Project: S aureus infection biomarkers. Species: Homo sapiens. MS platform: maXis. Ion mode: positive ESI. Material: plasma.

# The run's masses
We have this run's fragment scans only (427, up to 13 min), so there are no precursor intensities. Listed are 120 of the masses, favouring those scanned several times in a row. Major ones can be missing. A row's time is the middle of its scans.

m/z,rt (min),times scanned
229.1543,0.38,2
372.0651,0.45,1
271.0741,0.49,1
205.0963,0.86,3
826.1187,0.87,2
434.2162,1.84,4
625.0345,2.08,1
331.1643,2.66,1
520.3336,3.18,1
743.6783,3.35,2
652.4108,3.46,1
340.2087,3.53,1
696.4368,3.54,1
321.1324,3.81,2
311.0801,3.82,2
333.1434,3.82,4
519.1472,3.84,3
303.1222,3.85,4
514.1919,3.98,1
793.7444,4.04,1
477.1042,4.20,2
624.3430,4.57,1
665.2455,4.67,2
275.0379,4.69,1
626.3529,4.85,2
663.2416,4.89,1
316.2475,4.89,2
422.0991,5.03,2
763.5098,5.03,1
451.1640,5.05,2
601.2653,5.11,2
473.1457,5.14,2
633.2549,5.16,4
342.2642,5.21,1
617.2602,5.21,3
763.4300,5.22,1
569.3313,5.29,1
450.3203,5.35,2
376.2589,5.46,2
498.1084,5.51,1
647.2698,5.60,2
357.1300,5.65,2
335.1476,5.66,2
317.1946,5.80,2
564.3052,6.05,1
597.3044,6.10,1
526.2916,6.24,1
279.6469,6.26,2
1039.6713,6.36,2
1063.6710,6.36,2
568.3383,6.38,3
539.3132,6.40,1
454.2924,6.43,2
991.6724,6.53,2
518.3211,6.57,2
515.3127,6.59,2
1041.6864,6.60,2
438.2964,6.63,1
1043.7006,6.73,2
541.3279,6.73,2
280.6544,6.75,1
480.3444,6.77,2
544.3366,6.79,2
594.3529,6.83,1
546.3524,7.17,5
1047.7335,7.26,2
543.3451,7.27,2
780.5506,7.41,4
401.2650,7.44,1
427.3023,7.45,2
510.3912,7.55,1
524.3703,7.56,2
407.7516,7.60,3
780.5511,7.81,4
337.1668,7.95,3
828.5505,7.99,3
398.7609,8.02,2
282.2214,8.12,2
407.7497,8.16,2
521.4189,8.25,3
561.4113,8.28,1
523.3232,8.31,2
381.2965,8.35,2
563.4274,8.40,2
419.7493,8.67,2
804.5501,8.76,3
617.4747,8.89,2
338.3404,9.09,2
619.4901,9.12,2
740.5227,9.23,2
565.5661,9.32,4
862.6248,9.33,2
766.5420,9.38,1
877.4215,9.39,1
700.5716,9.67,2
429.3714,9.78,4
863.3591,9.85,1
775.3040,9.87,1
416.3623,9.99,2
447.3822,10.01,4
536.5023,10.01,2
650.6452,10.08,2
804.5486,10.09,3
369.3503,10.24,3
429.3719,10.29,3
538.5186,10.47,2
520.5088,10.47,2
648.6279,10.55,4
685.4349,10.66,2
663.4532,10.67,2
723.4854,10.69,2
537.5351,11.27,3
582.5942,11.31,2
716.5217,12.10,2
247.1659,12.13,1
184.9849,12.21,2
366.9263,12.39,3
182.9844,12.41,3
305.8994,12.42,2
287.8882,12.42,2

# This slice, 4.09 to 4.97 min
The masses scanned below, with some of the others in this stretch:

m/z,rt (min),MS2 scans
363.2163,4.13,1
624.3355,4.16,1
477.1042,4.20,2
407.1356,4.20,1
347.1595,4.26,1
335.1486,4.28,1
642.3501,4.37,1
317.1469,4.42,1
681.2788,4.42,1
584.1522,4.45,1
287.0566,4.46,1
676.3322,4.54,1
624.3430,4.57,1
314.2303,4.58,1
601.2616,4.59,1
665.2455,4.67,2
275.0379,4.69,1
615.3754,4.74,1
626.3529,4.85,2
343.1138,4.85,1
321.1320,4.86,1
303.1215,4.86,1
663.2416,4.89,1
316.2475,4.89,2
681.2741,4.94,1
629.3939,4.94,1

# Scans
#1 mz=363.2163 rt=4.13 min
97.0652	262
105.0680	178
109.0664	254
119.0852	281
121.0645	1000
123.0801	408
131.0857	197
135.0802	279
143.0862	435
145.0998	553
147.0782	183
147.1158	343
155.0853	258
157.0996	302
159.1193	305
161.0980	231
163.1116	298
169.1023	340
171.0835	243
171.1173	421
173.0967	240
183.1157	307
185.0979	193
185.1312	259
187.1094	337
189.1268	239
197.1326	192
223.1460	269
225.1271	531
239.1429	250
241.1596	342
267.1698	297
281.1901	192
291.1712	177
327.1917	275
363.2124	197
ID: Tentative: Hydrocortisone (C21H30O5, [M+H]+), CC12CCC(=O)C=C1CCC1C2C(O)CC2(C)C1CCC2(O)C(=O)CO, or a close isomer. Belongs to Lipids and lipid-like molecules > Steroids and steroid derivatives.
Peak formulas, by exact mass: 97.0652 = C6H9O+; 119.0852 = C9H11+; 121.0645 = C8H9O+; 123.0801 = C8H11O+; 131.0857 = C10H11+; 135.0802 = C9H11O+; 145.0998 = C11H13+; 147.1158 = C11H15+; 155.0853 = C12H11+; 157.0996 = C12H13+; 163.1116 = C11H15O+; 171.1173 = C13H15+; 183.1157 = C14H15+; 185.1312 = C14H17+; 197.1326 = C15H17+; 363.2124 = precursor

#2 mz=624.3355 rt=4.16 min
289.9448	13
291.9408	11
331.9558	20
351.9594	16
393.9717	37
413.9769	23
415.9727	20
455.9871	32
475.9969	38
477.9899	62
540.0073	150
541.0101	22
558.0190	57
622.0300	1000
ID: Ion formula probably C32H50NO11+. This spectrum alone may not be enough to confirm it. Much of the strong signal is not assigned to this ion.

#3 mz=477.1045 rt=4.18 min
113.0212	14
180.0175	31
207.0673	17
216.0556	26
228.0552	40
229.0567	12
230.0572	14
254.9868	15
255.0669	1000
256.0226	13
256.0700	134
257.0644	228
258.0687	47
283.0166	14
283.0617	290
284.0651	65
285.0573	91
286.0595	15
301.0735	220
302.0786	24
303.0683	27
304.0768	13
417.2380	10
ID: Likely CN1C(=O)C(OC2OC(C(=O)O)C(O)C(O)C2O)N=C(c2ccccc2)c2cc(Cl)ccc21 or a close isomer (C22H21ClN2O8, [M+H]+). Class: Organooxygen compounds.
Peak formulas, by exact mass: 255.0669 = C15H12ClN2+; 257.0644 = C11H13O7+; 283.0617 = C16H12ClN2O+; 301.0735 = C16H14ClN2O2+

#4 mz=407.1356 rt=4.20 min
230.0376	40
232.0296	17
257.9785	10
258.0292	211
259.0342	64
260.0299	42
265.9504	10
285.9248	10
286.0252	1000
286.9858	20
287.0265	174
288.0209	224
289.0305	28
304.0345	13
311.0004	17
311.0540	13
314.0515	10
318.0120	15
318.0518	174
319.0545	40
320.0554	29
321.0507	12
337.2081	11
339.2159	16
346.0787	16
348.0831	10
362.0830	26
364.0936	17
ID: C20H23ClN2O5, seen as [M+H]+; assigned to Amlodipine metabolite M9, CCOC(=O)c1c(COCCN)nc(C)c(C(=O)OC)c1-c1ccccc1Cl. Much of the strong signal is not assigned to this ion.

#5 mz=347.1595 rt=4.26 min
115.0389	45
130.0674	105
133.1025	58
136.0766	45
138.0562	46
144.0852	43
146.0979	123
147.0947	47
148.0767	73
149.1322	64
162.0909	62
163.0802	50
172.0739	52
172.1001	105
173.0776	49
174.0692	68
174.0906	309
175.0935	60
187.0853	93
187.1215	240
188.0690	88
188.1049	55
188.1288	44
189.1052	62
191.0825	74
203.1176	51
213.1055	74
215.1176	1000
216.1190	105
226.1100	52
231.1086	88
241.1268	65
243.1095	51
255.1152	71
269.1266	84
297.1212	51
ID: Ion formula probably C18H23N2O5+.
Peak formulas, by exact mass: 115.0389 = C5H7O3+; 149.1322 = C11H17+; 162.0909 = C10H12NO+; 172.0739 = C11H10NO+; 174.0906 = C11H12NO+; 187.0853 = C11H11N2O+; 187.1215 = C12H15N2+; 188.0690 = C11H10NO2+; 203.1176 = C12H15N2O+; 215.1176 = C13H15N2O+; 269.1266 = C16H17N2O2+; 297.1212 = C17H17N2O3+

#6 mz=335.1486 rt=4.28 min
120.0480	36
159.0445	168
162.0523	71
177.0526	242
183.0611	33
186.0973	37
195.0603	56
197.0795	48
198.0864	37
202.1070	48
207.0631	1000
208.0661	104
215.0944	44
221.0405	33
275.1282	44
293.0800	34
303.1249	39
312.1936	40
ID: No confident formula. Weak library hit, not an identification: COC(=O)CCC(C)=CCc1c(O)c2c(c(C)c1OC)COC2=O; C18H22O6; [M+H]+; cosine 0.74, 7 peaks.

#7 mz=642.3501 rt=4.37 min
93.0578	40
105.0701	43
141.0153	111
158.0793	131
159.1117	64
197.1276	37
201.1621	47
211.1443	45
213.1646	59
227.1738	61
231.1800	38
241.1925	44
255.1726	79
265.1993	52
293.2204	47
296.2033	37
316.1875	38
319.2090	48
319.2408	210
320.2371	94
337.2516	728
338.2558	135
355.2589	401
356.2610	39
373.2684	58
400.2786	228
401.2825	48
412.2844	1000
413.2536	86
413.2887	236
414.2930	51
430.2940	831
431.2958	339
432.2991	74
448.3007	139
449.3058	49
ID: [M+H]+ of C32H51NO12; a weak lead is CC(CCC(=O)NCC(=O)O)C1CCC2C3C(O)CC4CC(OC5OC(C(=O)O)C(O)C(O)C5O)CCC4(C)C3CC(O)C12C or something close to it. Class: Steroids and steroid derivatives.
Peak formulas, by exact mass: 105.0701 = C8H9+; 201.1621 = C15H21+; 255.1726 = C18H23O+; 265.1993 = C13H29O5+; 319.2090 = C16H31O6+; 319.2408 = C24H31+; 320.2371 = C23H30N+; 337.2516 = C24H33O+; 412.2844 = C26H38NO3+; 413.2536 = C22H37O7+; 430.2940 = C26H40NO4+
Possible structures for C32H51NO12 [M+H]+ (probability): CC(CCC(=O)NCC(=O)O)C1CCC2C3C(O)CC4CC(OC5OC(C(=O)O)C(O)C(O)C5O)CCC4(C)C3CC(O)C12C: 38%; CC(CCC(=O)NCC(=O)O)C1CCC2C3C(O)CC4CC(O)CCC4(C)C3CC(OC3OC(C(=O)O)C(O)C(O)C3O)C12C (in silico): 4%; CC(CCC(=O)NCC(=O)O)C1CCC2C3CCC4CC(OC5OC(C(=O)O)C(O)C(O)C5O)CC(O)C4(C)C3CC(O)C12C: 4%; other: 54%

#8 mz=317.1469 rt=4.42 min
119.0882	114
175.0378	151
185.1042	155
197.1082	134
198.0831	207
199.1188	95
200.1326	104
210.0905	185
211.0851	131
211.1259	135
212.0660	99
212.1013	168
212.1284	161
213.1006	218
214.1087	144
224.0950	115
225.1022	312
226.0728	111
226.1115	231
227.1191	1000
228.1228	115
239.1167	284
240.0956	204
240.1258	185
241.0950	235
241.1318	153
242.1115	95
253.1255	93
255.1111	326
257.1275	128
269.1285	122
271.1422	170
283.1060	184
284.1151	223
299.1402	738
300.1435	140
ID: C17H21N2O4+; most likely C17H20N2O4 as [M+H]+. No structure assigned. A better scan would help confirm this.
Peak formulas, by exact mass: 175.0378 = C10H7O3+; 210.0905 = C14H12NO+; 211.0851 = C13H11N2O+; 212.1284 = C11H18NO3+; 213.1006 = C13H13N2O+; 214.1087 = C13H14N2O+•; 224.0950 = C14H12N2O+•; 225.1022 = C14H13N2O+; 226.0728 = C13H10N2O2+•; 239.1167 = C15H15N2O+; 240.1258 = C15H16N2O+•; 241.0950 = C14H13N2O2+; 241.1318 = C15H17N2O+; 255.1111 = C15H15N2O2+; 257.1275 = C15H17N2O2+; 269.1285 = C16H17N2O2+; 271.1422 = C16H19N2O2+; 283.1060 = C16H15N2O3+; 284.1151 = C16H16N2O3+•

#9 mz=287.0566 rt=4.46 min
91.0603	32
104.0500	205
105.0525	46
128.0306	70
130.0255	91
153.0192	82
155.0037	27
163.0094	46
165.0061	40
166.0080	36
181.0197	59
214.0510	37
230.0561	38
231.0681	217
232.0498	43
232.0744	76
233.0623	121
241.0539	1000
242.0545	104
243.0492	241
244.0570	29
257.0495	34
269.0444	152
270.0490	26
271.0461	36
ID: Losses from the precursor: H2O to 269.0444. Fragments with one fitting formula: 104.0500 C7H6N+. No confident formula. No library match.

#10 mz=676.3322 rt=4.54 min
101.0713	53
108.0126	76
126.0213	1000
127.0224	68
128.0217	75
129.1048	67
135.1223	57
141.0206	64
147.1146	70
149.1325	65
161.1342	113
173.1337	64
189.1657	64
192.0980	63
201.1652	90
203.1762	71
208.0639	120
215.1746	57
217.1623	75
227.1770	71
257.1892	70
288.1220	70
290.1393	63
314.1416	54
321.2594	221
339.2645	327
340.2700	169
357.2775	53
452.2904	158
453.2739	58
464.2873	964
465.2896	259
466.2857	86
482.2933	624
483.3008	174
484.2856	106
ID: C32H54NO12S+; most likely C32H53NO12S as [M+H]+. No structure assigned. Class: Steroids and steroid derivatives.
Peak formulas, by exact mass: 126.0213 = C2H8NO3S+; 141.0206 = C3H9O4S+; 149.1325 = C11H17+; 161.1342 = C9H21S+; 189.1657 = C11H25S+; 201.1652 = C12H25S+; 208.0639 = C7H14NO4S+; 217.1623 = C12H25OS+; 227.1770 = C17H23+; 257.1892 = C18H25O+; 288.1220 = C16H18NO4+; 321.2594 = C21H37S+; 357.2775 = C24H37O2+; 452.2904 = C29H40O4+•; 464.2873 = C30H40O4+•
Possible structures for C32H53NO12S [M+H]+ (probability): CC(CCC(=O)NCCS(=O)(=O)O)C1CCC2C3C(O)CC4CC(OC5OC(C(=O)O)C(O)C(O)C5O)CCC4(C)C3CCC12C (in silico): 4%; CC(CCC(=O)NCCS(=O)(=O)O)C1CCC2C3CC(O)C4CC(OC5OC(C(=O)O)C(O)C(O)C5O)CCC4(C)C3CCC12C: 4%; CC(CCC(=O)NCCS(=O)(=O)O)C1CCC2C3C(OC4OC(C(=O)O)C(O)C(O)C4O)CC4CC(O)CCC4(C)C3CCC12C (in silico): 3%; other: 89%

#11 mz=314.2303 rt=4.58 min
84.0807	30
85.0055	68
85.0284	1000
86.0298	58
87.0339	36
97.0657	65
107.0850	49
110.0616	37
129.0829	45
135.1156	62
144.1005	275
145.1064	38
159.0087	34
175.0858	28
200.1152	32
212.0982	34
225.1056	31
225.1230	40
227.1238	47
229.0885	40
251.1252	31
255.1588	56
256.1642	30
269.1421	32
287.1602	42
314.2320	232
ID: CAR 10:1, C17H31NO4, [M+H]+; acylcarnitine by its class-specific fragments. Double-bond position and branching are not determined.
Peak formulas, by exact mass: 85.0284 = C4H5O2+; 107.0850 = C8H11+; 135.1156 = C10H15+; 144.1005 = C7H14NO2+; 255.1588 = C14H23O4+; 314.2320 = precursor

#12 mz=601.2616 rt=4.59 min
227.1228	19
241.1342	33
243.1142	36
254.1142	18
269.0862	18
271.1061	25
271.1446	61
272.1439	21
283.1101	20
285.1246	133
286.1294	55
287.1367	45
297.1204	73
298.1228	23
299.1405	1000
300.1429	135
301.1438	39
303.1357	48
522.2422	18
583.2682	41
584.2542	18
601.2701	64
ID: C33H37N4O7+; most likely C33H36N4O7 as [M+H]+. No structure assigned. Class: Tetrapyrroles and derivatives.
Peak formulas, by exact mass: 271.1446 = C16H19N2O2+; 287.1367 = C16H19N2O3+; 303.1357 = C21H19O2+; 601.2701 = precursor

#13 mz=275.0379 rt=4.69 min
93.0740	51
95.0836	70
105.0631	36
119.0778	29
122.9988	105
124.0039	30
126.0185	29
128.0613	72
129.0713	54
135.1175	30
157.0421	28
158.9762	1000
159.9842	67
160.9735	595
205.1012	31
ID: Ion formula probably C16H13Cl2+.
Peak formulas, by exact mass: 122.9988 = C7H4Cl+; 158.9762 = C7H5Cl2+

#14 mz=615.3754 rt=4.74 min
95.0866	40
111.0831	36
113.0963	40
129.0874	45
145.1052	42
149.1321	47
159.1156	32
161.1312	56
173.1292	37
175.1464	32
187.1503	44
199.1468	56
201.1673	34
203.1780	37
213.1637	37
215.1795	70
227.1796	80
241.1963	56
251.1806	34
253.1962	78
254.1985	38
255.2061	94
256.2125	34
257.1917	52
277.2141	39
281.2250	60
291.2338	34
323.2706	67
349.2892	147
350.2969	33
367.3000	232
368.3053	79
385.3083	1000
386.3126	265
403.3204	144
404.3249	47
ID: C32H55O11+; most likely C32H54O11 as [M+H]+. No structure assigned. Class: Steroids and steroid derivatives.
Peak formulas, by exact mass: 113.0963 = C7H13O+; 149.1321 = C11H17+; 161.1312 = C12H17+; 199.1468 = C15H19+; 215.1795 = C16H23+; 227.1796 = C17H23+; 281.2250 = C21H29+; 323.2706 = C24H35+; 385.3083 = C26H41O2+; 403.3204 = C26H43O3+

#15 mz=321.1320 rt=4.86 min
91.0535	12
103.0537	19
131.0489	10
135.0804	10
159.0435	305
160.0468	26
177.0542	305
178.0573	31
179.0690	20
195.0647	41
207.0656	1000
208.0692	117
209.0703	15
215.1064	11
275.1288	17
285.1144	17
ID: Level 2: mycophenolic acid | C17H20O6 | [M+H]+ | COc1c(C)c2c(c(O)c1CC=C(C)CCC(=O)O)C(=O)OC2. (Organoheterocyclic compounds > Isocoumarans).
Peak formulas, by exact mass: 103.0537 = C8H7+; 131.0489 = C9H7O+; 135.0804 = C9H11O+; 159.0435 = C10H7O2+; 177.0542 = C10H9O3+; 179.0690 = C10H11O3+; 195.0647 = C10H11O4+ (piece *c1c(O)c2c(c(C)c1OC)COC2=O); 207.0656 = C11H11O4+ (piece *Cc1c(O)c2c(c(C)c1OC)COC2=O); 215.1064 = C14H15O2+

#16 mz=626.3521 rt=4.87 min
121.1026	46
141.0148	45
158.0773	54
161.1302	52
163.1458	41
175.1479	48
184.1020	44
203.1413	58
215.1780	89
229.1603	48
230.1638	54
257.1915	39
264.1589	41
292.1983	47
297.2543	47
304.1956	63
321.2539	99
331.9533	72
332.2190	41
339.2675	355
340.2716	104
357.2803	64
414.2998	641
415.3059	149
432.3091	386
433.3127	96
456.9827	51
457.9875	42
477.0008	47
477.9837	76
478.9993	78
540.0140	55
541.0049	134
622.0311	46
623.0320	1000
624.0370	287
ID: C32H52NO11+; most likely C32H51NO11 as [M+H]+. No structure assigned.

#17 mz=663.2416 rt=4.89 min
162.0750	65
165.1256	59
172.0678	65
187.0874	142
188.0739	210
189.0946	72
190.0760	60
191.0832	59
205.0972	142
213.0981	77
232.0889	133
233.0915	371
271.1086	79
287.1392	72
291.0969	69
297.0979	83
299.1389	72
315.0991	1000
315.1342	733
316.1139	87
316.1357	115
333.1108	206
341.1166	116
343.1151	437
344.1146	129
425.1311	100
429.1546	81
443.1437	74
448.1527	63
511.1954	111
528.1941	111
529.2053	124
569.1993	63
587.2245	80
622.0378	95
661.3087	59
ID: Comes out with scan 15, and together they fit one molecule, C17H20O6, as [M+H]+ there and [2M+Na]+ here. Likely mycophenolic acid, COc1c(C)c2c(c(O)c1CC=C(C)CCC(=O)O)C(=O)OC2 (C17H20O6, [2M+Na]+). Class: Isocoumarans. Another ion of the same compound would help confirm this.
Peak formulas, by exact mass: 165.1256 = C11H17O+; 232.0889 = C17H12O+•; 233.0915 = C15H14NaO+; 271.1086 = C18H16NaO+; 287.1392 = C19H20NaO+; 291.0969 = C17H16NaO3+; 299.1389 = C20H20NaO+; 315.1342 = C20H20NaO2+; 333.1108 = C21H17O4+; 341.1166 = C23H17O3+; 429.1546 = C23H25O8+; 443.1437 = C25H24NaO6+

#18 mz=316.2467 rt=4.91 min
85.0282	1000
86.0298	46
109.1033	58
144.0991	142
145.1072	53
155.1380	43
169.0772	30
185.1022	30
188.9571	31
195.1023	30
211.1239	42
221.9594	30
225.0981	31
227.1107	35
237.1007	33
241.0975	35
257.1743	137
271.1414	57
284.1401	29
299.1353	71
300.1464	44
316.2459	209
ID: Ion formula C17H34NO4+; adduct and structure open. Class: Fatty Acyls. A better scan would help confirm this.
Peak formulas, by exact mass: 85.0282 = C4H5O2+; 257.1743 = C14H25O4+; 316.2459 = precursor

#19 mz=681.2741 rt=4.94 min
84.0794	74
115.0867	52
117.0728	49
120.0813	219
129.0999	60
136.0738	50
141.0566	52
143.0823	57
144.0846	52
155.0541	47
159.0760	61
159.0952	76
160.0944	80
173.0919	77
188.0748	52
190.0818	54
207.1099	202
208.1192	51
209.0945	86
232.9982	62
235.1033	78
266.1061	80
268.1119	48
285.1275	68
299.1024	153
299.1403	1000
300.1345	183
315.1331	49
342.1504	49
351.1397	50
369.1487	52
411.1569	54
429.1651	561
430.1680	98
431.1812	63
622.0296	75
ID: Fragments with one fitting formula: 120.0813 C8H10N+, 115.0867 C5H11N2O+, 84.0794 C5H10N+. No confident formula. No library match.

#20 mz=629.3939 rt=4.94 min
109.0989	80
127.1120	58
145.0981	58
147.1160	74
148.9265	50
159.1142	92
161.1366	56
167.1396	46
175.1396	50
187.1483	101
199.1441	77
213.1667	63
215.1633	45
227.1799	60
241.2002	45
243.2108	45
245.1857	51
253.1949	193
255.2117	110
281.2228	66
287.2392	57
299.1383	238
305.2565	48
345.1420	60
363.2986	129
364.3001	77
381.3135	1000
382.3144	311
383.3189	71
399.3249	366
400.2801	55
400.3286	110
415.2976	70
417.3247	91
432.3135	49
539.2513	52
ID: Fragments with one fitting formula: 147.1160 C11H15+, 127.1120 C8H15O+. No confident formula. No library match.

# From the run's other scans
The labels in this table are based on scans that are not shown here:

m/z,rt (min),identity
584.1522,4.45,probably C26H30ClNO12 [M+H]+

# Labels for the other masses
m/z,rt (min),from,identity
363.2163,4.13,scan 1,"tentatively Hydrocortisone or an isomer, C21H30O5 [M+H]+"
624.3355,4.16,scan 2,tentatively C32H50NO11+ (the spectrum may be mixed)
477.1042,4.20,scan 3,"likely CN1C(=O)C(OC2OC(C(=O)O)C(O)C(O)C2O)N=C(c2ccccc2)c2cc(Cl)ccc21 or an isomer, C22H21ClN2O8 [M+H]+"
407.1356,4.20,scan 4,"likely Amlodipine metabolite M9, C20H23ClN2O5 [M+H]+ (the spectrum may be mixed)"
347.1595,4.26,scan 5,tentatively C18H23N2O5+
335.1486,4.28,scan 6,unlabelled
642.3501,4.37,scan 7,"tentatively CC(CCC(=O)NCC(=O)O)C1CCC2C3C(O)CC4CC(OC5OC(C(=O)O)C(O)C(O)C5O)CCC4(C)C3CC(O)C12C or an isomer, C32H51NO12 [M+H]+"
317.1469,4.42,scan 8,probably C17H20N2O4 [M+H]+
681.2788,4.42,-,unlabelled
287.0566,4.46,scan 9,unlabelled
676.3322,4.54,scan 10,probably C32H53NO12S [M+H]+
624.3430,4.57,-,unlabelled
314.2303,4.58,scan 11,"CAR 10:1, C17H31NO4 [M+H]+"
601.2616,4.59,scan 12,probably C33H36N4O7 [M+H]+
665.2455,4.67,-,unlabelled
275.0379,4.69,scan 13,tentatively C16H13Cl2+
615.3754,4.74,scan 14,probably C32H54O11 [M+H]+
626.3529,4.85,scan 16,probably C32H51NO11 [M+H]+
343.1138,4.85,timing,probably [M+Na]+ of the molecule that gives 321.1320 (putatively mycophenolic acid)
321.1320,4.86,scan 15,"putatively mycophenolic acid, C17H20O6 [M+H]+"
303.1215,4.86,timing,probably [M+H-H2O]+ of the molecule that gives 321.1320 (putatively mycophenolic acid)
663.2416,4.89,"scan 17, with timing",probably [2M+Na]+ of the molecule that gives 321.1320 (putatively mycophenolic acid)
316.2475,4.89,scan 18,probably C17H34NO4+
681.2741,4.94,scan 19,unlabelled
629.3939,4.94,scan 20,unlabelled

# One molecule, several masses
- At 4.86 min, 4 masses probably come from one molecule, putatively mycophenolic acid (C17H20O6): 321.1320 [M+H]+, 343.1138 [M+Na]+, 303.1215 [M+H-H2O]+ and 663.2416 [2M+Na]+.